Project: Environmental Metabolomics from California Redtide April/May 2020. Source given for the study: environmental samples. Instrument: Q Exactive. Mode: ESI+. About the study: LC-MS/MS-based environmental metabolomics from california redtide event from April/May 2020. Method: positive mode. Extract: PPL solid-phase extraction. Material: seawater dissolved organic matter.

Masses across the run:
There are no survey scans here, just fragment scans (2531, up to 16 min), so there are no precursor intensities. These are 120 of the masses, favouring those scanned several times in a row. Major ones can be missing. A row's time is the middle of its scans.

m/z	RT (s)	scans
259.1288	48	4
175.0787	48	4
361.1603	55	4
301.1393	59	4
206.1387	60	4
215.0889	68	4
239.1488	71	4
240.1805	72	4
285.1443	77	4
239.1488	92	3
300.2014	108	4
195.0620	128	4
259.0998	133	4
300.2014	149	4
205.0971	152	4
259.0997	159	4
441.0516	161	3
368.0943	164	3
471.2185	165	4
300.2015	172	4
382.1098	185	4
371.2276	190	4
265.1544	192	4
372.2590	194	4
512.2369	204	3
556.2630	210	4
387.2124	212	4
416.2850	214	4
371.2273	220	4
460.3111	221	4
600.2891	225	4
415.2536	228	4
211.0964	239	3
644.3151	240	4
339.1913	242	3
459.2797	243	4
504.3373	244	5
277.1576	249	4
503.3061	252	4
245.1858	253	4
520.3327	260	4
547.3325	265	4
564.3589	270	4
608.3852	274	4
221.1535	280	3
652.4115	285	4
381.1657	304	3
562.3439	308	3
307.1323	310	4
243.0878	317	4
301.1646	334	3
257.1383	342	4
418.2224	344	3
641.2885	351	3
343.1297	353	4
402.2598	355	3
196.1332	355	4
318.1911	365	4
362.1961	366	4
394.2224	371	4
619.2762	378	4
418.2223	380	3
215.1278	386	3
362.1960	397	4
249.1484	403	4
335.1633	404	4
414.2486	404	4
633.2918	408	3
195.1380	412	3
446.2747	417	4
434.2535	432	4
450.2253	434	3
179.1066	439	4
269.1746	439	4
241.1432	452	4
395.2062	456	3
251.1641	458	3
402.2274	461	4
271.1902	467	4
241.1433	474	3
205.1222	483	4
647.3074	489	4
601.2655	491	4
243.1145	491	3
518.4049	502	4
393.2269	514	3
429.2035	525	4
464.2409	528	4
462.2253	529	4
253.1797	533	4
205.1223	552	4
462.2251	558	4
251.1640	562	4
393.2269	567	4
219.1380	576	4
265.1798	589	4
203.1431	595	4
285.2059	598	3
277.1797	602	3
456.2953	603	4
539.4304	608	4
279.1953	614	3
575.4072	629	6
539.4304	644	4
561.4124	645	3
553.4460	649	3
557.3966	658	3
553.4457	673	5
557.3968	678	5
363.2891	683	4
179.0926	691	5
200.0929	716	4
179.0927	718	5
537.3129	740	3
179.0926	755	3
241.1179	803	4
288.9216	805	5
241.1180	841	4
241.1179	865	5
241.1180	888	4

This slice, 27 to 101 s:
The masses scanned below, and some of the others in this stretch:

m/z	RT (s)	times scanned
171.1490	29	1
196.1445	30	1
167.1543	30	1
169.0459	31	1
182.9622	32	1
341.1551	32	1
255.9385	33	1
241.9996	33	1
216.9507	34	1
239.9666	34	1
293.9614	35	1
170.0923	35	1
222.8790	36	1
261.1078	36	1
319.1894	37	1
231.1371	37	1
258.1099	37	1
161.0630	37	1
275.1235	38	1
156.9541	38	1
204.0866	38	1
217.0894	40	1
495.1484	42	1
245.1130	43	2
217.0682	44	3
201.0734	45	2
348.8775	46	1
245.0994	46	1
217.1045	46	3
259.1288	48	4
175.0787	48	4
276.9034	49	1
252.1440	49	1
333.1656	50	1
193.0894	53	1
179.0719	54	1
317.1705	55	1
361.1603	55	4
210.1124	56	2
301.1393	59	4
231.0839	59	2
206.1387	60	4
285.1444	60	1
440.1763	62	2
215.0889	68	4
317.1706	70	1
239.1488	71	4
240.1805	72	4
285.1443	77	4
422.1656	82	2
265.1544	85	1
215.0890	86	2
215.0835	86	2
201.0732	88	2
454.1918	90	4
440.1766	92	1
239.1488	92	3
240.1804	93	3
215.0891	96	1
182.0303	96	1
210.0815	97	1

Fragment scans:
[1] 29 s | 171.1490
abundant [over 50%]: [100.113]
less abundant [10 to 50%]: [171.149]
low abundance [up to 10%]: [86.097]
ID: Ion C9H19N2O+, likely [M+H]+ of C9H18N2O; structure open.
Annotated peaks:
- 86.097 C5H12N+ (loss of C4H7NO)
- 100.113 C6H14N+ (loss of C3H5NO)
- 171.149 precursor

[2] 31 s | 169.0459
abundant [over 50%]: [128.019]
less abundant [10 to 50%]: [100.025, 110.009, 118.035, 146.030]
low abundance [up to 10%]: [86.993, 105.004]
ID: Probably not a sample metabolite as such: magnesium adduct ion, MgC5H9N2O3+.

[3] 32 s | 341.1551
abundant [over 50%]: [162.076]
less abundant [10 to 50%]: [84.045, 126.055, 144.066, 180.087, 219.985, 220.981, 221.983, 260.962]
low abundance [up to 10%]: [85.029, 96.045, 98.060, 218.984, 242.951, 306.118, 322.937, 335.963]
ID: Ion C12H25N2O9+, likely [M+H]+ of C12H24N2O9; structure open.
Annotated peaks:
- 84.045 C4H6NO+
- 85.029 C4H5O2+
- 96.045 C5H6NO+
- 98.060 C5H8NO+
- 126.055 C6H8NO2+
- 144.066 C6H10NO3+
- 162.076 C6H12NO4+
- 180.087 C6H14NO5+

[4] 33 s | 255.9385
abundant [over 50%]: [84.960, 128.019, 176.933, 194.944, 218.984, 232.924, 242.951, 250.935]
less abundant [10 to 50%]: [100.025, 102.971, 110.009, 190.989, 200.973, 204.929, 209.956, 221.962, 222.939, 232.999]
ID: Reads as inorganic or metal-containing ion.

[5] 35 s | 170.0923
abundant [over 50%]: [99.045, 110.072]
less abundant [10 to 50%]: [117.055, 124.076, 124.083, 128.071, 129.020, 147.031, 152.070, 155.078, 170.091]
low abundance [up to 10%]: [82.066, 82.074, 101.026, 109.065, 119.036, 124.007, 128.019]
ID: Ion C7H12N3O2+, likely [M+H]+ of C7H11N3O2; structure open.
Annotated peaks:
- 82.066 C5H8N+ (loss of C2H4N2O2)
- 99.045 C5H7O2+ (loss of C2H5N3)
- 110.072 C5H8N3+ (loss of C2H4O2)
- 128.071 C6H10NO2+ (loss of CH2N2)
- 170.091 precursor

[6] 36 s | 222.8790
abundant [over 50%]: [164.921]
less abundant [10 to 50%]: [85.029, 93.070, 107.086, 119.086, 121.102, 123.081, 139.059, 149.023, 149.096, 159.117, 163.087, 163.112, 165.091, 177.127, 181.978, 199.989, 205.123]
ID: Formula: undetermined. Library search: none.

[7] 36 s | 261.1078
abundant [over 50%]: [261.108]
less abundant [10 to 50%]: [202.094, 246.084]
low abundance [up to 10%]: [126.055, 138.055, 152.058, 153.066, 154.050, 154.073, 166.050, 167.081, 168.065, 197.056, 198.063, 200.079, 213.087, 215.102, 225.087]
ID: Ion C10H17N2O6+, likely [M+H]+ of C10H16N2O6; structure open.
Candidates for C10H16N2O6 [M+H]+, with the chance of each:
- COC1=C(N)CC(O)(CO)C(O)C1=NCC(=O)O (in silico) 0.12
- COC1=C(N)C(O)C(O)(CO)CC1=NCC(=O)O (in silico) 0.07
- not listed 0.81
Annotated peaks:
- 126.055 C6H8NO2+
- 138.055 C7H8NO2+
- 153.066 C7H9N2O2+
- 154.050 C7H8NO3+
- 166.050 C8H8NO3+
- 167.081 C8H11N2O2+ (loss of C2H6O4)
- 168.065 C8H10NO3+ (loss of C2H7NO3)
- 197.056 C8H9N2O4+
- 213.087 C9H13N2O4+ (loss of CH4O2)
- 215.102 C9H15N2O4+ (loss of CH2O2)
- 225.087 C10H13N2O4+ (loss of 2 H2O)
- 246.084 C9H14N2O6+•
- 261.108 precursor

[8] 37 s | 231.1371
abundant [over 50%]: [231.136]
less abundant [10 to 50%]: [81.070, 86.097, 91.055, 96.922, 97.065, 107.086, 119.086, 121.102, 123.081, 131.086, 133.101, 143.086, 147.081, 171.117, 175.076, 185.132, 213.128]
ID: Precursor loses H2O to 213.128, CH2O2 to 185.132, C4H8 to 175.076, C2H4O2 to 171.117. Small ions: 171.117 C13H15+, 143.086 C11H11+, 131.086 C10H11+, 119.086 C9H11+, 107.086 C8H11+, 86.097 C5H12N+, 81.070 C6H9+. Formula: undetermined. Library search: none.

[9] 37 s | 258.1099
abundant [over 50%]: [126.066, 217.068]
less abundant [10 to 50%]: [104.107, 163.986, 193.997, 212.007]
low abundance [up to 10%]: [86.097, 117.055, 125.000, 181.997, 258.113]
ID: Ion formula probably C8H21NO6P+. Some main peaks are unassigned, so the spectrum may be mixed.

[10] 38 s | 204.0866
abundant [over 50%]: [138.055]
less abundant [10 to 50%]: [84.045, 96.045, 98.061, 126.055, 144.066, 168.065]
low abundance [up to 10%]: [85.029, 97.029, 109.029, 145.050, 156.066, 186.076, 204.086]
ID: Putatively N-acetylglucosamine (C8H15NO6, [M+H-H2O]+): C1(O)C(CO)OC(O)C(N=C(C)O)C1O Could also be N-Acetyl-D-Mannosamine (CC(=O)NC(C=O)C(O)C(O)C(O)CO). Belongs to Organic oxygen compounds / Organooxygen compounds.
Annotated peaks:
- 84.045 C4H6NO+
- 96.045 C5H6NO+
- 97.029 C5H5O2+
- 98.061 C5H8NO+
- 109.029 C6H5O2+
- 126.055 C6H8NO2+ (loss of C2H6O3)
- 138.055 C7H8NO2+
- 144.066 C6H10NO3+ (loss of C2H4O2)
- 168.065 C8H10NO3+ (loss of 2 H2O)
- 186.076 C8H12NO4+ (loss of H2O)
- 204.086 precursor

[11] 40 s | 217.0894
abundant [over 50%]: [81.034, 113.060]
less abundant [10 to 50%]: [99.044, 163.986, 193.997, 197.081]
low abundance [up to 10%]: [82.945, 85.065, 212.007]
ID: Small ions: 113.060 C6H9O2+, 99.044 C5H7O2+, 81.034 C5H5O+. Formula: undetermined. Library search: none.

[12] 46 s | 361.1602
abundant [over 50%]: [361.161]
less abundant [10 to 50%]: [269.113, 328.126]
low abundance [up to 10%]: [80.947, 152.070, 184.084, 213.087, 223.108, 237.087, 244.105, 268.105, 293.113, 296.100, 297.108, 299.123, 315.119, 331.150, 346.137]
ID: Ion C15H25N2O8+, likely [M+H]+ of C15H24N2O8; structure open. Likely class: Carboxylic acids and derivatives.
Annotated peaks:
- 152.070 C8H10NO2+
- 184.084 C8H12N2O3+•
- 213.087 C9H13N2O4+
- 223.108 C11H15N2O3+
- 244.105 C10H16N2O5+•
- 268.105 C12H16N2O5+•
- 269.113 C12H17N2O5+ (loss of C3H8O3)
- 293.113 C14H17N2O5+
- 296.100 C13H16N2O6+•
- 297.108 C13H17N2O6+
- 299.123 C13H19N2O6+ (loss of C2H6O2)
- 315.119 C13H19N2O7+ (loss of C2H6O)
- 328.126 C14H20N2O7+•
- 331.150 C14H23N2O7+ (loss of CH2O)
- 346.137 C14H22N2O8+•
- 361.161 precursor

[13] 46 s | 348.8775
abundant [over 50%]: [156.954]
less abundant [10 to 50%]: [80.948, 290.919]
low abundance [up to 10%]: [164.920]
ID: Reads as inorganic or metal-containing ion.

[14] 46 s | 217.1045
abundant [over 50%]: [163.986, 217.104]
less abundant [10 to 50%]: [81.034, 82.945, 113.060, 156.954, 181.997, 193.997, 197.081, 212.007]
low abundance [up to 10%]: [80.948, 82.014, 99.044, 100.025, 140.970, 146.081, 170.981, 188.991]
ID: Reads as inorganic or metal-containing ion. This scan alone may not settle the call.

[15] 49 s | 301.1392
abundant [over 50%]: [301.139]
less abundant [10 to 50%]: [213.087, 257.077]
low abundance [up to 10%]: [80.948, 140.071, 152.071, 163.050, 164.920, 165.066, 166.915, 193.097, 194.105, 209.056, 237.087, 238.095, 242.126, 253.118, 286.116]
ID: Ion C13H21N2O6+, likely [M+H]+ of C13H20N2O6; structure open. Likely class: Carboxylic acids and derivatives.
Annotated peaks:
- 140.071 C7H10NO2+
- 152.071 C8H10NO2+
- 163.050 C8H7N2O2+
- 165.066 C8H9N2O2+
- 193.097 C10H13N2O2+
- 213.087 C9H13N2O4+ (loss of C4H8O2)
- 237.087 C11H13N2O4+
- 242.126 C11H18N2O4+•
- 253.118 C12H17N2O4+ (loss of CH4O2)
- 257.077 C10H13N2O6+ (loss of C3H8)
- 286.116 C12H18N2O6+•
- 301.139 precursor

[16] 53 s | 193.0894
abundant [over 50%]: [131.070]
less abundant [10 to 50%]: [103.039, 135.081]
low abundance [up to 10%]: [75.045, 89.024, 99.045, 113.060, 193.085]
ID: Ion C8H17O3S+, likely [M]+ of C8H17O3S; structure open.
Candidates for C8H17O3S [M]+, with the chance of each:
- COC(=O)CC(O)CC[S+](C)C (in silico) 0.14
- not listed 0.86
Annotated peaks:
- 75.045 C3H7O2+
- 89.024 C3H5O3+
- 99.045 C5H7O2+
- 103.039 C4H7O3+ (loss of C4H10S)
- 113.060 C6H9O2+
- 131.070 C6H11O3+ (loss of C2H6S)

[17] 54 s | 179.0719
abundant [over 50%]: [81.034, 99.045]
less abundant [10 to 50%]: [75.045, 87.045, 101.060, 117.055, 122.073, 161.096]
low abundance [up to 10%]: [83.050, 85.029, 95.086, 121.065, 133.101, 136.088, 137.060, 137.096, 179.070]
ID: Small ions: 101.060 C5H9O2+, 99.045 C5H7O2+, 85.029 C4H5O2+. Formula: undetermined. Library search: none.

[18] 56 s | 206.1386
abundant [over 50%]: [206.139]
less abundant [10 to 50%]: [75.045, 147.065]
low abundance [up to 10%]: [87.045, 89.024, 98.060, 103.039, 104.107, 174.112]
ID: Ion formula C9H20NO4+; adduct and structure open.
Annotated peaks:
- 75.045 C3H7O2+
- 87.045 C4H7O2+
- 89.024 C3H5O3+
- 98.060 C5H8NO+
- 103.039 C4H7O3+
- 104.107 C5H14NO+
- 147.065 C6H11O4+ (loss of C3H9N)
- 174.112 C8H16NO3+ (loss of CH4O)
- 206.139 precursor

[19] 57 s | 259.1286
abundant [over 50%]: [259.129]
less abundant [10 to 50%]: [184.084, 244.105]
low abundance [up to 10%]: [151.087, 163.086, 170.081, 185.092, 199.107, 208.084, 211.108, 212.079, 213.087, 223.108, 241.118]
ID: Ion C11H19N2O5+, likely [M+H]+ of C11H18N2O5; structure open.
Candidates for C11H18N2O5 [M+H]+, with the chance of each:
- aplysiapalythine C, CN=C1CC(O)(CO)CC(NCC(=O)O)=C1OC 0.29
- COC1=C(NC=C(O)CO)CC(O)(CO)CC1=N (in silico) 0.06
- not listed 0.65
Annotated peaks:
- 151.087 C8H11N2O+
- 163.086 C9H11N2O+
- 170.081 C8H12NO3+ (loss of C3H7NO2)
- 184.084 C8H12N2O3+•
- 185.092 C8H13N2O3+ (loss of C3H6O2)
- 199.107 C9H15N2O3+ (loss of C2H4O2)
- 211.108 C10H15N2O3+ (loss of CH4O2)
- 212.079 C9H12N2O4+•
- 213.087 C9H13N2O4+ (loss of C2H6O)
- 223.108 C11H15N2O3+ (loss of 2 H2O)
- 241.118 C11H17N2O4+ (loss of H2O)
- 244.105 C10H16N2O5+•
- 259.129 precursor

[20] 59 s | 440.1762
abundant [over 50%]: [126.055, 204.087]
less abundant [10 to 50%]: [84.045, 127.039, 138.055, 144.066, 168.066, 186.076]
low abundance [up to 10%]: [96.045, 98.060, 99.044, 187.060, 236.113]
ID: Ion C17H30NO12+, likely [M+H]+ of C17H29NO12; structure open. Likely class: Organooxygen compounds.
Annotated peaks:
- 84.045 C4H6NO+
- 96.045 C5H6NO+
- 98.060 C5H8NO+
- 99.044 C5H7O2+
- 126.055 C6H8NO2+
- 127.039 C6H7O3+
- 138.055 C7H8NO2+
- 144.066 C6H10NO3+
- 168.066 C8H10NO3+
- 186.076 C8H12NO4+
- 187.060 C8H11O5+
- 204.087 C8H14NO5+
- 236.113 C9H18NO6+

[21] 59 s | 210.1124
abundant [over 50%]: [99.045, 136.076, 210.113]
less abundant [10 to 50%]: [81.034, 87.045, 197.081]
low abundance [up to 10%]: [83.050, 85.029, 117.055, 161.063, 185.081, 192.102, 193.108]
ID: Ion formula C11H16NO3+; adduct and structure open.
Annotated peaks:
- 81.034 C5H5O+
- 83.050 C5H7O+
- 85.029 C4H5O2+
- 87.045 C4H7O2+
- 99.045 C5H7O2+
- 117.055 C5H9O3+ (loss of C6H7N)
- 136.076 C8H10NO+ (loss of C3H6O2)
- 192.102 C11H14NO2+ (loss of H2O)
- 210.113 precursor

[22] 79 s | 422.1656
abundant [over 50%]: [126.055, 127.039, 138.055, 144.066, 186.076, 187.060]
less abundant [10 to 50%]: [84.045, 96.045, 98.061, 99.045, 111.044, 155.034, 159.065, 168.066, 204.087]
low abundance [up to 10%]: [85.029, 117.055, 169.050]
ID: Ion formula C17H28NO11+; adduct and structure open. Likely class: Organooxygen compounds.
Annotated peaks:
- 84.045 C4H6NO+
- 85.029 C4H5O2+
- 96.045 C5H6NO+
- 98.061 C5H8NO+
- 99.045 C5H7O2+
- 111.044 C6H7O2+
- 117.055 C5H9O3+
- 126.055 C6H8NO2+
- 127.039 C6H7O3+
- 138.055 C7H8NO2+
- 144.066 C6H10NO3+
- 155.034 C7H7O4+
- 159.065 C7H11O4+
- 168.066 C8H10NO3+
- 169.050 C8H9O4+
- 186.076 C8H12NO4+
- 187.060 C8H11O5+
- 204.087 C8H14NO5+

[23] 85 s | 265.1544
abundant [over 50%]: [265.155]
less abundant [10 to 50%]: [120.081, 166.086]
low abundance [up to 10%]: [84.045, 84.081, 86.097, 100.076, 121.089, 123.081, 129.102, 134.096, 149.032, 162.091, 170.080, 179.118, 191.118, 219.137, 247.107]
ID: Ion C14H21N2O3+, likely [M+H]+ of C14H20N2O3; structure open. Likely class: Carboxylic acids and derivatives.
Candidates for C14H20N2O3 [M+H]+, with the chance of each:
- 2-(5-aminopentanoylamino)-3-phenylpropanoic acid, NCCCCC(=O)NC(Cc1ccccc1)C(=O)O 0.20
- 2-[3-(ethylamino)propanoylamino]-3-phenylpropanoic acid, CCNCCC(=O)NC(Cc1ccccc1)C(=O)O 0.04
- not listed 0.76
Annotated peaks:
- 84.045 C4H6NO+
- 84.081 C5H10N+
- 86.097 C5H12N+
- 100.076 C5H10NO+
- 120.081 C8H10N+
- 129.102 C6H13N2O+
- 134.096 C9H12N+
- 162.091 C10H12NO+
- 166.086 C9H12NO2+ (loss of C5H9NO)
- 179.118 C10H15N2O+ (loss of C4H6O2)
- 191.118 C11H15N2O+ (loss of C3H6O2)
- 265.155 precursor

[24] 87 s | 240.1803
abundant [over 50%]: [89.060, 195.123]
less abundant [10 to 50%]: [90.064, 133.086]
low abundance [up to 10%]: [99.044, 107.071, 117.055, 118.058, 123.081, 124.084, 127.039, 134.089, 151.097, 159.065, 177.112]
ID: Ion C10H26NO5+, likely [M+NH4]+ of C10H22O5; structure open. Likely class: Organooxygen compounds.
Candidates for C10H22O5 [M+NH4]+, with the chance of each:
- 3,6,9,12-Tetraoxatetradecan-1-ol, CCOCCOCCOCCOCCO 0.43
- not listed 0.57
Annotated peaks:
- 89.060 C4H9O2+
- 99.044 C5H7O2+
- 107.071 C4H11O3+
- 117.055 C5H9O3+
- 151.097 C6H15O4+ (loss of C4H11NO)
- 177.112 C8H17O4+
- 195.123 C8H19O5+ (loss of C2H7N)

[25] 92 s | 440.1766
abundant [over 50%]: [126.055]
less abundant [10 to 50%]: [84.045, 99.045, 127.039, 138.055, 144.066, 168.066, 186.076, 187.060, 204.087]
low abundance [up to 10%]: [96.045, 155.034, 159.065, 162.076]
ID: Ion C17H30NO12+, likely [M+H]+ of C17H29NO12; structure open.
Annotated peaks:
- 84.045 C4H6NO+
- 96.045 C5H6NO+
- 99.045 C5H7O2+
- 126.055 C6H8NO2+
- 127.039 C6H7O3+
- 138.055 C7H8NO2+
- 144.066 C6H10NO3+
- 155.034 C7H7O4+
- 159.065 C7H11O4+
- 162.076 C6H12NO4+
- 168.066 C8H10NO3+
- 186.076 C8H12NO4+
- 187.060 C8H11O5+
- 204.087 C8H14NO5+

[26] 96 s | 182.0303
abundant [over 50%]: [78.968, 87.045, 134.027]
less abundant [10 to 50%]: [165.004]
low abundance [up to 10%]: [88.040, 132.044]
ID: Ion C5H12NO2S2+, likely [M+H]+ of C5H11NO2S2; structure open. Likely class: Carboxylic acids and derivatives.
Annotated peaks:
- 78.968 CH3S2+
- 87.045 C4H7O2+ (loss of CH5NS2)
- 88.040 C3H6NO2+ (loss of C2H6S2)
- 134.027 C4H8NO2S+ (loss of CH4S)
- 165.004 C5H9O2S2+ (loss of NH3)

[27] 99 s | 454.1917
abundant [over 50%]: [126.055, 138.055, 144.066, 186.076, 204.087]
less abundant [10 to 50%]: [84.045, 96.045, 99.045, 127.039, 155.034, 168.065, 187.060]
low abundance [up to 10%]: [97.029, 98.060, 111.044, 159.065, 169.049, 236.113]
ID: Ion formula C18H32NO12+; adduct and structure open.
Annotated peaks:
- 84.045 C4H6NO+
- 96.045 C5H6NO+
- 97.029 C5H5O2+
- 98.060 C5H8NO+
- 99.045 C5H7O2+
- 111.044 C6H7O2+
- 126.055 C6H8NO2+
- 127.039 C6H7O3+
- 138.055 C7H8NO2+
- 144.066 C6H10NO3+
- 155.034 C7H7O4+
- 159.065 C7H11O4+
- 168.065 C8H10NO3+
- 169.049 C8H9O4+
- 186.076 C8H12NO4+
- 187.060 C8H11O5+
- 204.087 C8H14NO5+
- 236.113 C9H18NO6+

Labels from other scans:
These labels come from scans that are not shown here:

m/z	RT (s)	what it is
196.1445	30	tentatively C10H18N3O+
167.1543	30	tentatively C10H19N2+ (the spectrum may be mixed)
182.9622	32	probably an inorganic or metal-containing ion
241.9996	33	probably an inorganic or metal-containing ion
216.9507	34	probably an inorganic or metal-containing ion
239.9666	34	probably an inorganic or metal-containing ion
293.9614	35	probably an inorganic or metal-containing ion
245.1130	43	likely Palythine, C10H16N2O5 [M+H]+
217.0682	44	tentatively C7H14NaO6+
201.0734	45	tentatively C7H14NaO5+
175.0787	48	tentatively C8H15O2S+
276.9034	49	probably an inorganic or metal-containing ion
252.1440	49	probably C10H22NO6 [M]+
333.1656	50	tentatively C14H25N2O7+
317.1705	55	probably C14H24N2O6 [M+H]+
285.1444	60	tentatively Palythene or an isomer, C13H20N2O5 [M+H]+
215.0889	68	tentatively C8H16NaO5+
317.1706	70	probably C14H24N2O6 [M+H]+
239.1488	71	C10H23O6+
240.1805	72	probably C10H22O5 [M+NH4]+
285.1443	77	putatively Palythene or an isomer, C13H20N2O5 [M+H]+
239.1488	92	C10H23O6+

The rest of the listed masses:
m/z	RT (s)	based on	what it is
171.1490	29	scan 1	probably C9H18N2O [M+H]+
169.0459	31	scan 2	probably a magnesium adduct ion
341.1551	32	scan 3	probably C12H24N2O9 [M+H]+
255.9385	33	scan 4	probably an inorganic or metal-containing ion
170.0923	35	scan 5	probably C7H11N3O2 [M+H]+
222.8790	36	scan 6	unlabelled
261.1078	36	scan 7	probably C10H16N2O6 [M+H]+
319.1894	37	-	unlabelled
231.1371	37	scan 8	unlabelled
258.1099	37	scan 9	tentatively C8H21NO6P+ (the spectrum may be mixed)
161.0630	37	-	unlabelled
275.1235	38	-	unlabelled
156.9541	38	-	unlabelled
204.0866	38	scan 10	putatively N-acetylglucosamine or an isomer, C8H15NO6 [M+H-H2O]+
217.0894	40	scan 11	unlabelled
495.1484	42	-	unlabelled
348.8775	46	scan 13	probably an inorganic or metal-containing ion
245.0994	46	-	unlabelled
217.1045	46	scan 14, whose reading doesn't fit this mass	unlabelled
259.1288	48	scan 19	probably C11H18N2O5 [M+H]+
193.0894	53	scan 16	probably C8H17O3S [M]+
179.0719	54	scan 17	unlabelled
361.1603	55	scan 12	probably C15H24N2O8 [M+H]+
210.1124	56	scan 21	C11H16NO3+
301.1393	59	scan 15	probably C13H20N2O6 [M+H]+
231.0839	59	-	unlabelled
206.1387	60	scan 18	C9H20NO4+
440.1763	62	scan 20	probably C17H29NO12 [M+H]+
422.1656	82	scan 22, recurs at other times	C17H28NO11+ (perhaps background, or a peak's tail)
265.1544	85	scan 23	probably C14H20N2O3 [M+H]+
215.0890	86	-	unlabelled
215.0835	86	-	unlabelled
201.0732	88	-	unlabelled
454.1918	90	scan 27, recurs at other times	C18H32NO12+ (perhaps background, or a peak's tail)
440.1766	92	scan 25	probably C17H29NO12 [M+H]+
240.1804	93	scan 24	probably C10H22O5 [M+NH4]+
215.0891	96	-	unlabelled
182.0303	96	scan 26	probably C5H11NO2S2 [M+H]+
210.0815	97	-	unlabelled